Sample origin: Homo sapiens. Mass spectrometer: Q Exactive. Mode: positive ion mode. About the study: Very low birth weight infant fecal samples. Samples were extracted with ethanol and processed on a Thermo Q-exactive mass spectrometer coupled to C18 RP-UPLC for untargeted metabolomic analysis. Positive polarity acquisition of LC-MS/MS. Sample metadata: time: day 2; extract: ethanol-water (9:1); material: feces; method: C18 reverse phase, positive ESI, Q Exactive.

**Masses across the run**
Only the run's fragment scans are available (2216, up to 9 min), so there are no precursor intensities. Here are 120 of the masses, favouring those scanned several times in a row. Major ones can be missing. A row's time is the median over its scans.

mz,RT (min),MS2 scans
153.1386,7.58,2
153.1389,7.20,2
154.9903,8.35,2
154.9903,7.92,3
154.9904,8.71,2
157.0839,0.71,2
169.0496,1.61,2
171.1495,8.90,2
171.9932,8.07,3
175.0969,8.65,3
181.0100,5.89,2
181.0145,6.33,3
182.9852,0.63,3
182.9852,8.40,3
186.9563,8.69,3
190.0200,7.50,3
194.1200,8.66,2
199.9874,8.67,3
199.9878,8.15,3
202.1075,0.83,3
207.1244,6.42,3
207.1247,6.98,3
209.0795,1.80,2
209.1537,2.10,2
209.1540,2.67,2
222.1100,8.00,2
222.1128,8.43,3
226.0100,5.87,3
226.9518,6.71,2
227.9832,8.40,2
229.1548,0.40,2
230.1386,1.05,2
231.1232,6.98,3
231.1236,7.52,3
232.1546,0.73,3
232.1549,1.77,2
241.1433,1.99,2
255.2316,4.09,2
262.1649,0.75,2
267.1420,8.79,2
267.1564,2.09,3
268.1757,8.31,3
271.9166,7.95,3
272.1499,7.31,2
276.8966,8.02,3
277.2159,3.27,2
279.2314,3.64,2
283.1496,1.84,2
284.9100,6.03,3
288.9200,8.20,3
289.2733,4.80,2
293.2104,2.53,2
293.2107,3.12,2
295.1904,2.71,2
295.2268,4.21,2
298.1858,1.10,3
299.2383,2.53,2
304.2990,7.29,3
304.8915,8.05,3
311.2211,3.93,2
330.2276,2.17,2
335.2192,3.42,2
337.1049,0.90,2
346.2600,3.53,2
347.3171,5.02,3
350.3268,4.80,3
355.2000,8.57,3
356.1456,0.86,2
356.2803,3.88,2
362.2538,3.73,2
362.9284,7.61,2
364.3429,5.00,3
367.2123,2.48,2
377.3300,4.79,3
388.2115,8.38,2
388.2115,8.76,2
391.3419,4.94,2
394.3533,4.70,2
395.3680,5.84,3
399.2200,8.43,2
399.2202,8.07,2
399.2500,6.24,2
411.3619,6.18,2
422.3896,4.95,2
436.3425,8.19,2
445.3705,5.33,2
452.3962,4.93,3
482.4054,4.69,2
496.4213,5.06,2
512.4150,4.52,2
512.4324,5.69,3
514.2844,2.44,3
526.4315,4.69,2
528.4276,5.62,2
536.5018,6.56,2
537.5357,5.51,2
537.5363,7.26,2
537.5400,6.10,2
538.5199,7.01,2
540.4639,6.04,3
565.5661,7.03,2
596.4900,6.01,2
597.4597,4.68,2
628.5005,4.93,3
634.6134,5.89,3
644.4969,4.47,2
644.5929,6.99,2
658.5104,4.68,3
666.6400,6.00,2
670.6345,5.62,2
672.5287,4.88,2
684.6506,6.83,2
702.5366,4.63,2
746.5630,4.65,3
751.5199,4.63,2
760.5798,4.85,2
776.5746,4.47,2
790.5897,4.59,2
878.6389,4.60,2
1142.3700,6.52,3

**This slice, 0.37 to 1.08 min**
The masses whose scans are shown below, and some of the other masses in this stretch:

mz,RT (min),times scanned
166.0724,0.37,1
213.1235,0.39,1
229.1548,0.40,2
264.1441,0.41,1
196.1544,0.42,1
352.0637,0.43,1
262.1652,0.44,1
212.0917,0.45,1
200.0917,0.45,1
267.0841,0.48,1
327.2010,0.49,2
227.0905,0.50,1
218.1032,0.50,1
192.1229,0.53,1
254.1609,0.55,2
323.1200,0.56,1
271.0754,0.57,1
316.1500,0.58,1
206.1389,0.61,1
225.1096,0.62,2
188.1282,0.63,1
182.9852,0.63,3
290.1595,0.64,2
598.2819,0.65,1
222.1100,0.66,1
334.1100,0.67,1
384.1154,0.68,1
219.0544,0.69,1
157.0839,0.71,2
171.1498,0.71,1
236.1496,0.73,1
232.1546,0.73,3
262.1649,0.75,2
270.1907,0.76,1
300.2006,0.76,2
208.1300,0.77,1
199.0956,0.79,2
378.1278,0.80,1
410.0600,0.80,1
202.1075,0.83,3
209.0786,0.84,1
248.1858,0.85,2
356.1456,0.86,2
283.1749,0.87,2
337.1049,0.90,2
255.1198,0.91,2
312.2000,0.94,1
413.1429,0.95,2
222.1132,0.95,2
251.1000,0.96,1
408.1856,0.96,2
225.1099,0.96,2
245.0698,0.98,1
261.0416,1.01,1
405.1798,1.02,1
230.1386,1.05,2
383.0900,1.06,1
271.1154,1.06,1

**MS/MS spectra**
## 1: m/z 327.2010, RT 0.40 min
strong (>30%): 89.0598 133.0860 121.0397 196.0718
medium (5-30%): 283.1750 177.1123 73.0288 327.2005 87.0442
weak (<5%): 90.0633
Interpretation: [M+H]+ of C14H30O8: heptaethylene glycol, OCCOCCOCCOCCOCCOCCOCCO, or an isomer much like it. Estimated probability 0.90. Class: Organooxygen compounds.
Ranked candidates for C14H30O8 [M+H]+: heptaethylene glycol, OCCOCCOCCOCCOCCOCCOCCO: 46%; none of these: 54%
Peaks: 73.0288 C3H5O2+; 87.0442 C4H7O2+; 89.0598 C4H9O2+; 133.0860 C6H13O3+; 177.1123 C8H17O4+; 283.1750 C12H27O7+ loss of C2H4O; 327.2005 C14H31O8+ precursor

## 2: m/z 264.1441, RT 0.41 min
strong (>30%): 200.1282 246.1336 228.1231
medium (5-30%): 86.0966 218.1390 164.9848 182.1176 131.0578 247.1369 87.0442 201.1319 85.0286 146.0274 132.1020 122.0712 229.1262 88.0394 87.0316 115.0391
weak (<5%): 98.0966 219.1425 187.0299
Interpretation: Likely formula C11H21NO6 ([M+H]+, ion C11H22NO6+). Estimated probability 0.97. Class: Carboxylic acids and derivatives.
Ranked candidates for C11H21NO6 [M+H]+: CC(C)CC(NCC(=O)C(O)C(O)CO)C(=O)O: 19%; CC(C)CC(NCC1(O)OCC(O)C1O)C(=O)O (in silico): 6%; none of these: 75%
Peaks: 85.0286 C4H5O2+; 86.0966 C5H12N+; 87.0442 C4H7O2+; 88.0394 C3H6NO2+; 98.0966 C6H12N+; 115.0391 C5H7O3+; 132.1020 C6H14NO2+; 182.1176 C10H16NO2+; 200.1282 C10H18NO3+ loss of CH2O2 + H2O; 218.1390 C10H20NO4+ loss of CH2O2; 228.1231 C11H18NO4+ loss of 2 H2O; 246.1336 C11H20NO5+ loss of H2O

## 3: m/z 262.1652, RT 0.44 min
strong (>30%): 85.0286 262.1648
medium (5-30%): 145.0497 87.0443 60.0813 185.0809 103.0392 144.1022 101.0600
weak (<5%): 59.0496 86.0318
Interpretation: Fragments are those of a acylcarnitine. Mass fits CAR 5:0;O, C12H23NO5, as [M+H]+.
Peaks: 59.0496 C3H7O+; 60.0813 C3H10N+; 85.0286 C4H5O2+; 87.0443 C4H7O2+; 101.0600 C5H9O2+; 103.0392 C4H7O3+; 144.1022 C7H14NO2+; 145.0497 C6H9O4+; 185.0809 C9H13O4+; 262.1648 C12H24NO5+ precursor

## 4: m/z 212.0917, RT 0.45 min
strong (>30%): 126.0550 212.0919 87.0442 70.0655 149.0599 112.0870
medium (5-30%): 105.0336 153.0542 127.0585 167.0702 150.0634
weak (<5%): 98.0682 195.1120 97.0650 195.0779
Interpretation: Ion formula C10H14NO4+; adduct and structure open. Estimated probability 0.99. Class: Pyridines and derivatives.
Ranked candidates for C10H13NO4 [M+H]+: 4-(3-hydroxy-2-methyl-4-oxo-1-pyridinyl)butanoic acid, Cc1c(O)c(=O)ccn1CCCC(=O)O: 27%; none of these: 73%
Peaks: 70.0655 C4H8N+; 87.0442 C4H7O2+; 97.0650 C6H9O+; 105.0336 C7H5O+; 126.0550 C6H8NO2+ loss of C4H6O2; 149.0599 C9H9O2+ loss of CH5NO2; 153.0542 C8H9O3+ loss of C2H5NO; 167.0702 C9H11O3+ loss of CH3NO; 212.0919 C10H14NO4+ precursor

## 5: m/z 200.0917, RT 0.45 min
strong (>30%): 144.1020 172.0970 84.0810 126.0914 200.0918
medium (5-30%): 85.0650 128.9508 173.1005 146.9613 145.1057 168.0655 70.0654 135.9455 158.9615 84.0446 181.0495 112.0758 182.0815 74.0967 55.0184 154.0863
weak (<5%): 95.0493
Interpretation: Ion formula C9H14NO4+; adduct and structure open. Estimated probability 0.99.
Peaks: 55.0184 C3H3O+; 70.0654 C4H8N+; 84.0446 C4H6NO+; 84.0810 C5H10N+; 85.0650 C5H9O+; 95.0493 C6H7O+; 112.0758 C6H10NO+ loss of C3H4O3; 126.0914 C7H12NO+ loss of C2H2O3; 144.1020 C7H14NO2+ loss of C2O2; 154.0863 C8H12NO2+ loss of CH2O2; 168.0655 C8H10NO3+ loss of CH4O; 172.0970 C8H14NO3+ loss of CO; 182.0815 C9H12NO3+ loss of H2O; 200.0918 C9H14NO4+ precursor

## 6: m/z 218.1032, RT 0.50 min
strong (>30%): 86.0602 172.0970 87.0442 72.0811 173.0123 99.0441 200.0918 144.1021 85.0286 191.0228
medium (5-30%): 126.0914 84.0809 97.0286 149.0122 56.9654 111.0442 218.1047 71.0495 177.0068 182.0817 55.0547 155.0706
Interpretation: Ion formula probably C9H16NO5+. Estimated probability 0.87.
Peaks: 55.0547 C4H7+; 71.0495 C4H7O+; 72.0811 C4H10N+; 84.0809 C5H10N+; 85.0286 C4H5O2+; 86.0602 C4H8NO+; 87.0442 C4H7O2+; 97.0286 C5H5O2+; 99.0441 C5H7O2+; 111.0442 C6H7O2+; 126.0914 C7H12NO+ loss of C2H4O4; 144.1021 C7H14NO2+ loss of C2H2O3; 155.0706 C8H11O3+ loss of CH5NO2; 172.0970 C8H14NO3+ loss of CH2O2; 182.0817 C9H12NO3+ loss of 2 H2O; 200.0918 C9H14NO4+ loss of H2O; 218.1047 C9H16NO5+ precursor

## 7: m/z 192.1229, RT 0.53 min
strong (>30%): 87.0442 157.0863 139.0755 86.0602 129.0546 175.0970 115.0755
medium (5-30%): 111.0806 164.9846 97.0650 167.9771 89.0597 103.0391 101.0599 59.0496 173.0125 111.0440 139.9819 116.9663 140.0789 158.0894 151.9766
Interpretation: Ion formula C8H18NO4+; adduct and structure open. Estimated probability 1.00.
Peaks: 59.0496 C3H7O+; 87.0442 C4H7O2+; 89.0597 C4H9O2+; 97.0650 C6H9O+; 101.0599 C5H9O2+ loss of C3H9NO2; 103.0391 C4H7O3+ loss of C4H11NO; 111.0440 C6H7O2+; 111.0806 C7H11O+; 115.0755 C6H11O2+ loss of C2H7NO2; 129.0546 C6H9O3+; 139.0755 C8H11O2+ loss of 2 H2O + NH3; 157.0863 C8H13O3+ loss of H2O + NH3; 175.0970 C8H15O4+ loss of NH3

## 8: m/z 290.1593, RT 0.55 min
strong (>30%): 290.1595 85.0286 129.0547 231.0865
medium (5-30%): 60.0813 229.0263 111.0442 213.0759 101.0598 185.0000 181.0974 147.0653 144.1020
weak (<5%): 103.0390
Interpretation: CAR 6:1;O2, C13H23NO6, [M+H]+; acylcarnitine by its class-specific fragments.
Peaks: 60.0813 C3H10N+; 85.0286 C4H5O2+; 101.0598 C5H9O2+; 103.0390 C4H7O3+; 111.0442 C6H7O2+; 129.0547 C6H9O3+; 144.1020 C7H14NO2+; 147.0653 C6H11O4+; 213.0759 C10H13O5+; 231.0865 C10H15O6+ loss of C3H9N; 290.1595 C13H24NO6+ precursor

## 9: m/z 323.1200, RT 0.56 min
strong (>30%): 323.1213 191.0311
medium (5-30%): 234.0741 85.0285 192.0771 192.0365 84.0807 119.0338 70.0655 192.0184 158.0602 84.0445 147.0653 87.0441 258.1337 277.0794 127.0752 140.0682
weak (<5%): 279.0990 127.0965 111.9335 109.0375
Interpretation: Low-mass fragments fit 87.0441 C4H7O2+, 85.0285 C4H5O2+, 84.0807 C5H10N+, 84.0445 C4H6NO+, 70.0655 C4H8N+.

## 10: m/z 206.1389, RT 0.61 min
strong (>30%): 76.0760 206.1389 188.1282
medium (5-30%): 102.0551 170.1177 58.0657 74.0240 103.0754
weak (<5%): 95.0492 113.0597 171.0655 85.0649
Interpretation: [M+H]+, C9H19NO4, CC(C)(CO)C(O)C(=O)NCCCO, Dexpanthenol [level 2] Regioisomers cannot be ruled out by MS2. Class: Fatty Acyls.
Peaks: 58.0657 C3H8N+; 74.0240 C2H4NO2+; 76.0760 C3H10NO+; 85.0649 C5H9O+; 95.0492 C6H7O+; 102.0551 C4H8NO2+; 103.0754 C5H11O2+; 113.0597 C6H9O2+; 170.1177 C9H16NO2+ loss of 2 H2O; 188.1282 C9H18NO3+ loss of H2O; 206.1389 C9H20NO4+ precursor

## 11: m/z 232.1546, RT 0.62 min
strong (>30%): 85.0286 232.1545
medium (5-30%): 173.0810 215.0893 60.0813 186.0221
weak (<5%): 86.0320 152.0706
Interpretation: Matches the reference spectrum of CAR 4:0: C11H21NO4, ion [M+H]+. The spectrum gives chain length, not branching or attachment site. (acylcarnitine).
Peaks: 60.0813 C3H10N+; 85.0286 C4H5O2+; 173.0810 C8H13O4+ loss of C3H9N; 232.1545 C11H22NO4+ precursor

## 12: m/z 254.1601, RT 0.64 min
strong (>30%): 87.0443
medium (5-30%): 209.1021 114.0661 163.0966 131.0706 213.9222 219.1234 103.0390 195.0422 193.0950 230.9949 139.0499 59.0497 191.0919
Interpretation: Likely formula C10H20O6 ([M+NH4]+, ion C10H24NO6+). Estimated probability 0.94.
Peaks: 59.0497 C3H7O+; 87.0443 C4H7O2+; 103.0390 C4H7O3+; 131.0706 C6H11O3+; 163.0966 C7H15O4+ loss of C3H9NO2; 191.0919 C8H15O5+; 209.1021 C8H17O6+ loss of C2H7N; 219.1234 C10H19O5+ loss of H2O + NH3

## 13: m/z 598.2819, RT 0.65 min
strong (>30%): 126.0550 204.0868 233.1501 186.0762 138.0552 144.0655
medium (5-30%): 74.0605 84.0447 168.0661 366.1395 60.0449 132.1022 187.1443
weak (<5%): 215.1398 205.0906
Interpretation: Likely formula C24H43N3O14 ([M+H]+, ion C24H44N3O14+). Estimated probability 1.00. Class: Organooxygen compounds.
Ranked candidates for C24H43N3O14 [M+H]+: CCC(C)C(NC(=O)C(N)C(C)OC1OC(CO)C(O)C(OC2OC(CO)C(O)C(O)C2O)C1NC(C)=O)C(=O)O (in silico): 8%; CC(=O)NC1C(OC(C)C(N)C(=O)NC(CC(C)C)C(=O)O)OC(CO)C(O)C1OC1OC(CO)C(O)C(O)C1O (in silico): 4%; none of these: 88%
Peaks: 60.0449 C2H6NO+; 74.0605 C3H8NO+; 84.0447 C4H6NO+; 126.0550 C6H8NO2+; 132.1022 C6H14NO2+; 138.0552 C7H8NO2+; 144.0655 C6H10NO3+; 168.0661 C8H10NO3+; 186.0762 C8H12NO4+; 187.1443 C9H19N2O2+; 204.0868 C8H14NO5+; 215.1398 C10H19N2O3+; 233.1501 C10H21N2O4+; 366.1395 C14H24NO10+

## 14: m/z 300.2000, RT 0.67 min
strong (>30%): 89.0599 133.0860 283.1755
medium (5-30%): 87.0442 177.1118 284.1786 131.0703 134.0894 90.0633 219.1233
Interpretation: Best structure, with high confidence: Hexaethylene glycol, OCCOCCOCCOCCOCCOCCO (C12H26O7, [M+NH4]+). Estimated probability 0.91. Class: Organooxygen compounds.
Ranked candidates for C12H26O7 [M+NH4]+: Hexaethylene glycol, OCCOCCOCCOCCOCCOCCO: 91%; none of these: 9%
Peaks: 87.0442 C4H7O2+; 89.0599 C4H9O2+; 131.0703 C6H11O3+; 133.0860 C6H13O3+; 219.1233 C10H19O5+; 283.1755 C12H27O7+ loss of NH3

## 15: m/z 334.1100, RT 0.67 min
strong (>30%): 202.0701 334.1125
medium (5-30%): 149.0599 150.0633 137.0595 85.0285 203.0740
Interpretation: Likely formula C12H17N5O5 ([M+Na]+, ion C12H17N5NaO5+). Estimated probability 0.92. Class: Purine nucleosides.
Peaks: 85.0285 C4H5O2+; 137.0595 C8H9O2+; 149.0599 C9H9O2+; 202.0701 C7H9N5NaO+; 334.1125 C12H17N5NaO5+ precursor

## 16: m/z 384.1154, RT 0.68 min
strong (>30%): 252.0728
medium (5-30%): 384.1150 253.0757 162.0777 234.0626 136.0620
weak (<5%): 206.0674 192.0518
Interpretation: [M+H]+, C14H17N5O8, O=C(O)CC(Nc1ncnc2c1ncn2C1OC(CO)C(O)C1O)C(=O)O, S-N6-succinyladenosine [level 2] Isomers are not excluded. Belongs to Nucleosides, nucleotides, and analogues > Purine nucleosides.
Peaks: 136.0620 C5H6N5+ protonated adenine; 162.0777 C7H8N5+; 192.0518 C7H6N5O2+; 234.0626 C9H8N5O3+; 252.0728 C9H10N5O4+; 384.1150 C14H18N5O8+ precursor

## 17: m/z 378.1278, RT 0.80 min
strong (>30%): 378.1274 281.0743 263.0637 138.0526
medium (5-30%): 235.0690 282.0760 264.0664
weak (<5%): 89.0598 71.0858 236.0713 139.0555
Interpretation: Likely formula C15H21N3O7 ([M+Na]+, ion C15H21N3NaO7+). Estimated probability 0.97.
Ranked candidates for C15H21N3O7 [M+Na]+: O=C(O)CCC(NC(=O)C1CCC(=O)N1)C(=O)N1CCCC1C(=O)O (in silico): 20%; none of these: 80%
Peaks: 71.0858 C5H11+; 89.0598 C4H9O2+; 138.0526 C5H9NNaO2+; 235.0690 C9H12N2NaO4+; 263.0637 C10H12N2NaO5+; 281.0743 C10H14N2NaO6+ loss of C5H7NO; 378.1274 C15H21N3NaO7+ precursor

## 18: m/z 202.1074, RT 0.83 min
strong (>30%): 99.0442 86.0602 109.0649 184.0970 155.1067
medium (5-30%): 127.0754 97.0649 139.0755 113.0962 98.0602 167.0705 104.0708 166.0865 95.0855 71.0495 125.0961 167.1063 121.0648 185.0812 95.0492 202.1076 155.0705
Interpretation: Ion formula C9H16NO4+; adduct and structure open. Estimated probability 1.00.
Peaks: 71.0495 C4H7O+; 86.0602 C4H8NO+; 95.0492 C6H7O+; 95.0855 C7H11+; 97.0649 C6H9O+; 98.0602 C5H8NO+; 99.0442 C5H7O2+; 104.0708 C4H10NO2+ loss of C5H6O2; 109.0649 C7H9O+ loss of C2H7NO3; 113.0962 C7H13O+ loss of C2H3NO3; 121.0648 C8H9O+; 125.0961 C8H13O+ loss of CH3NO3; 127.0754 C7H11O2+ loss of C2H5NO2; 139.0755 C8H11O2+ loss of CH5NO2; 155.0705 C8H11O3+ loss of CH5NO; 166.0865 C9H12NO2+ loss of 2 H2O; 167.0705 C9H11O3+ loss of H2O + NH3; 184.0970 C9H14NO3+ loss of H2O; 185.0812 C9H13O4+ loss of NH3; 202.1076 C9H16NO4+ precursor

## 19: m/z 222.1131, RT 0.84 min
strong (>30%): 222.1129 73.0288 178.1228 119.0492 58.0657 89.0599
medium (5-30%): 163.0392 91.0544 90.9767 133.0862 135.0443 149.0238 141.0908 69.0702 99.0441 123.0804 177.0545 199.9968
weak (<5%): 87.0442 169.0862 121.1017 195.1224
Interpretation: Ion formula probably C12H16NO3+. Estimated probability 0.61.
Peaks: 58.0657 C3H8N+; 69.0702 C5H9+; 73.0288 C3H5O2+; 87.0442 C4H7O2+; 91.0544 C7H7+; 99.0441 C5H7O2+; 119.0492 C8H7O+; 121.1017 C9H13+; 123.0804 C8H11O+ loss of C4H5NO2; 135.0443 C8H7O2+ loss of C4H9NO; 141.0908 C8H13O2+ loss of C4H3NO; 149.0238 C8H5O3+ loss of C4H11N; 163.0392 C9H7O3+ loss of C3H9N; 169.0862 C9H13O3+ loss of C3H3N; 177.0545 C10H9O3+ loss of C2H7N; 178.1228 C11H16NO+ loss of CO2; 222.1129 C12H16NO3+ precursor

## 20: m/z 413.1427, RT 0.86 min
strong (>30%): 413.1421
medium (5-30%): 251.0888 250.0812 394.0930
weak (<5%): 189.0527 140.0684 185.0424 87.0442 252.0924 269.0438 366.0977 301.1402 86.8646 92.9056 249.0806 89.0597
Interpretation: Likely formula C17H26O10 ([M+Na]+, ion C17H26NaO10+). Estimated probability 0.95.
Ranked candidates for C17H26O10 [M+Na]+: COc1cc(CC(O)CO)cc(OC)c1OC1OC(CO)C(O)C(O)C1O: 48%; none of these: 52%
Peaks: 87.0442 C4H7O2+; 89.0597 C4H9O2+; 185.0424 C6H10NaO5+; 189.0527 C9H10NaO3+; 250.0812 C11H15NaO5+•; 251.0888 C11H16NaO5+; 301.1402 C16H22NaO4+; 413.1421 C17H26NaO10+ precursor

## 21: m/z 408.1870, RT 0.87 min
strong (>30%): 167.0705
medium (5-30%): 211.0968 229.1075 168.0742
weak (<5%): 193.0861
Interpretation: Elutes with scan 20, and the two masses fit one molecule, C17H26O10, as [M+Na]+ there and [M+NH4]+ here. Tentatively COc1cc(CC(O)CO)cc(OC)c1OC1OC(CO)C(O)C(O)C1O or a related isomer (C17H26O10, [M+NH4]+). Estimated probability 0.53.
Peaks: 167.0705 C9H11O3+; 193.0861 C11H13O3+; 211.0968 C11H15O4+; 229.1075 C11H17O5+

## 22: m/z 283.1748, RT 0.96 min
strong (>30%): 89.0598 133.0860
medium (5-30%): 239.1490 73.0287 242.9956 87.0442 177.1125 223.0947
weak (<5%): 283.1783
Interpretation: Hexaethylene glycol, C12H26O7, [M+H]+, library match (level 2). SMILES OCCOCCOCCOCCOCCOCCO Stereochemistry is not determined. (Organic oxygen compounds > Organooxygen compounds).
Peaks: 87.0442 C4H7O2+; 89.0598 C4H9O2+; 133.0860 C6H13O3+; 177.1125 C8H17O4+; 239.1490 C10H23O6+ loss of C2H4O; 283.1783 C12H27O7+ precursor

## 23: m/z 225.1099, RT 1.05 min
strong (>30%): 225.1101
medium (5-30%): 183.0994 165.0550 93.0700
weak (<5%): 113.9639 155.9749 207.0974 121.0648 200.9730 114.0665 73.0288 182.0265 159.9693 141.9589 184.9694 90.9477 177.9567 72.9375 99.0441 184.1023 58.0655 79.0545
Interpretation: Ion formula probably C10H18NaO4+. A better scan would help confirm this.

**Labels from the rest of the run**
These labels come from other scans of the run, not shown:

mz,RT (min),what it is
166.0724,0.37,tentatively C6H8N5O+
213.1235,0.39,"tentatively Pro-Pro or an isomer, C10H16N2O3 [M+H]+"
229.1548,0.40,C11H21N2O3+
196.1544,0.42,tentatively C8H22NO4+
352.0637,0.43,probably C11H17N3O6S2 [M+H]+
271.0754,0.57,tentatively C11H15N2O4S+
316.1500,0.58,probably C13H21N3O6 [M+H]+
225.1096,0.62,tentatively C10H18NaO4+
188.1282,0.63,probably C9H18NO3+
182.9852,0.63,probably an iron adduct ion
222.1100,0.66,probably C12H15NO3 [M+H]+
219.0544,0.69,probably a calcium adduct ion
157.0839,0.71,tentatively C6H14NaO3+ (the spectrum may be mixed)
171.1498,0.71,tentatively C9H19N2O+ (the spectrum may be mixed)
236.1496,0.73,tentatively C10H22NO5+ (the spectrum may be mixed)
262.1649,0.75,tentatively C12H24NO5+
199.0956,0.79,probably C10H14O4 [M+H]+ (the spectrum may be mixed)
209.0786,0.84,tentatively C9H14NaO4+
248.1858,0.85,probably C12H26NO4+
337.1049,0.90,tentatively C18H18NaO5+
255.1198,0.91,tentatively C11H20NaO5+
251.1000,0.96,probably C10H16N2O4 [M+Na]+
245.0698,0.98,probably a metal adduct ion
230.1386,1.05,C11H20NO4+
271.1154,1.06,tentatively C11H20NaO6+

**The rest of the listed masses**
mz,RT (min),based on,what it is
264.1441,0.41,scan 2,probably C11H21NO6 [M+H]+
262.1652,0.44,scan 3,"CAR 5:0;O, C12H23NO5 [M+H]+"
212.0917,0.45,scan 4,C10H14NO4+
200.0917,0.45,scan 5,C9H14NO4+
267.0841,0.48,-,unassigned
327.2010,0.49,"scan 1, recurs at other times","heptaethylene glycol or an isomer, C14H30O8 [M+H]+, usually a lab contaminant (perhaps background, or a peak's tail)"
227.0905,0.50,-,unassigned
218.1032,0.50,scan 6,tentatively C9H16NO5+
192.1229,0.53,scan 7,C8H18NO4+
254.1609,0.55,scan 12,probably C10H20O6 [M+NH4]+
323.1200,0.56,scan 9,unassigned
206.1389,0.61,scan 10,"putatively Dexpanthenol, C9H19NO4 [M+H]+"
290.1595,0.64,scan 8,"CAR 6:1;O2, C13H23NO6 [M+H]+"
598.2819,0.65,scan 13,probably C24H43N3O14 [M+H]+
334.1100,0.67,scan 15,probably C12H17N5O5 [M+Na]+
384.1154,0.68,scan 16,"putatively S-N6-succinyladenosine, C14H17N5O8 [M+H]+"
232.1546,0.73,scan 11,"putatively CAR 4:0, C11H21NO4 [M+H]+"
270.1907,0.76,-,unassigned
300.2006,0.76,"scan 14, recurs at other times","Hexaethylene glycol, C12H26O7 [M+NH4]+, usually a lab contaminant (perhaps background, or a peak's tail)"
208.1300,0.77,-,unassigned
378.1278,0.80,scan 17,probably C15H21N3O7 [M+Na]+
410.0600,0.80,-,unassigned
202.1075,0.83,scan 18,C9H16NO4+
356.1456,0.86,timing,probably [M+H]+ of the molecule that gives 378.1278 (C15H21N3O7)
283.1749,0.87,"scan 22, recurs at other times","putatively Hexaethylene glycol, C12H26O7 [M+H]+, usually a lab contaminant (perhaps background, or a peak's tail)"
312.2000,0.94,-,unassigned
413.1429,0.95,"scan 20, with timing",probably [M+Na]+ of the molecule that gives 408.1856 (tentatively COc1cc(CC(O)CO)cc(OC)c1OC1OC(CO)C(O)C(O)C1O or an isomer)
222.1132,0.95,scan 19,tentatively C12H16NO3+
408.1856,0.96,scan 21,"tentatively COc1cc(CC(O)CO)cc(OC)c1OC1OC(CO)C(O)C(O)C1O or an isomer, C17H26O10 [M+NH4]+"
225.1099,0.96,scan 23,tentatively C10H18NaO4+
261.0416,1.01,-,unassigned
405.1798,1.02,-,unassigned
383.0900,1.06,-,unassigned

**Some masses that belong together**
- At 0.80 min, 2 masses probably come from one molecule, C15H21N3O7: 378.1278 [M+Na]+ and 356.1456 [M+H]+.
- At 0.96 min, 2 masses probably come from one molecule, tentatively COc1cc(CC(O)CO)cc(OC)c1OC1OC(CO)C(O)C(O)C1O or an isomer (C17H26O10): 408.1856 [M+NH4]+ and 413.1429 [M+Na]+.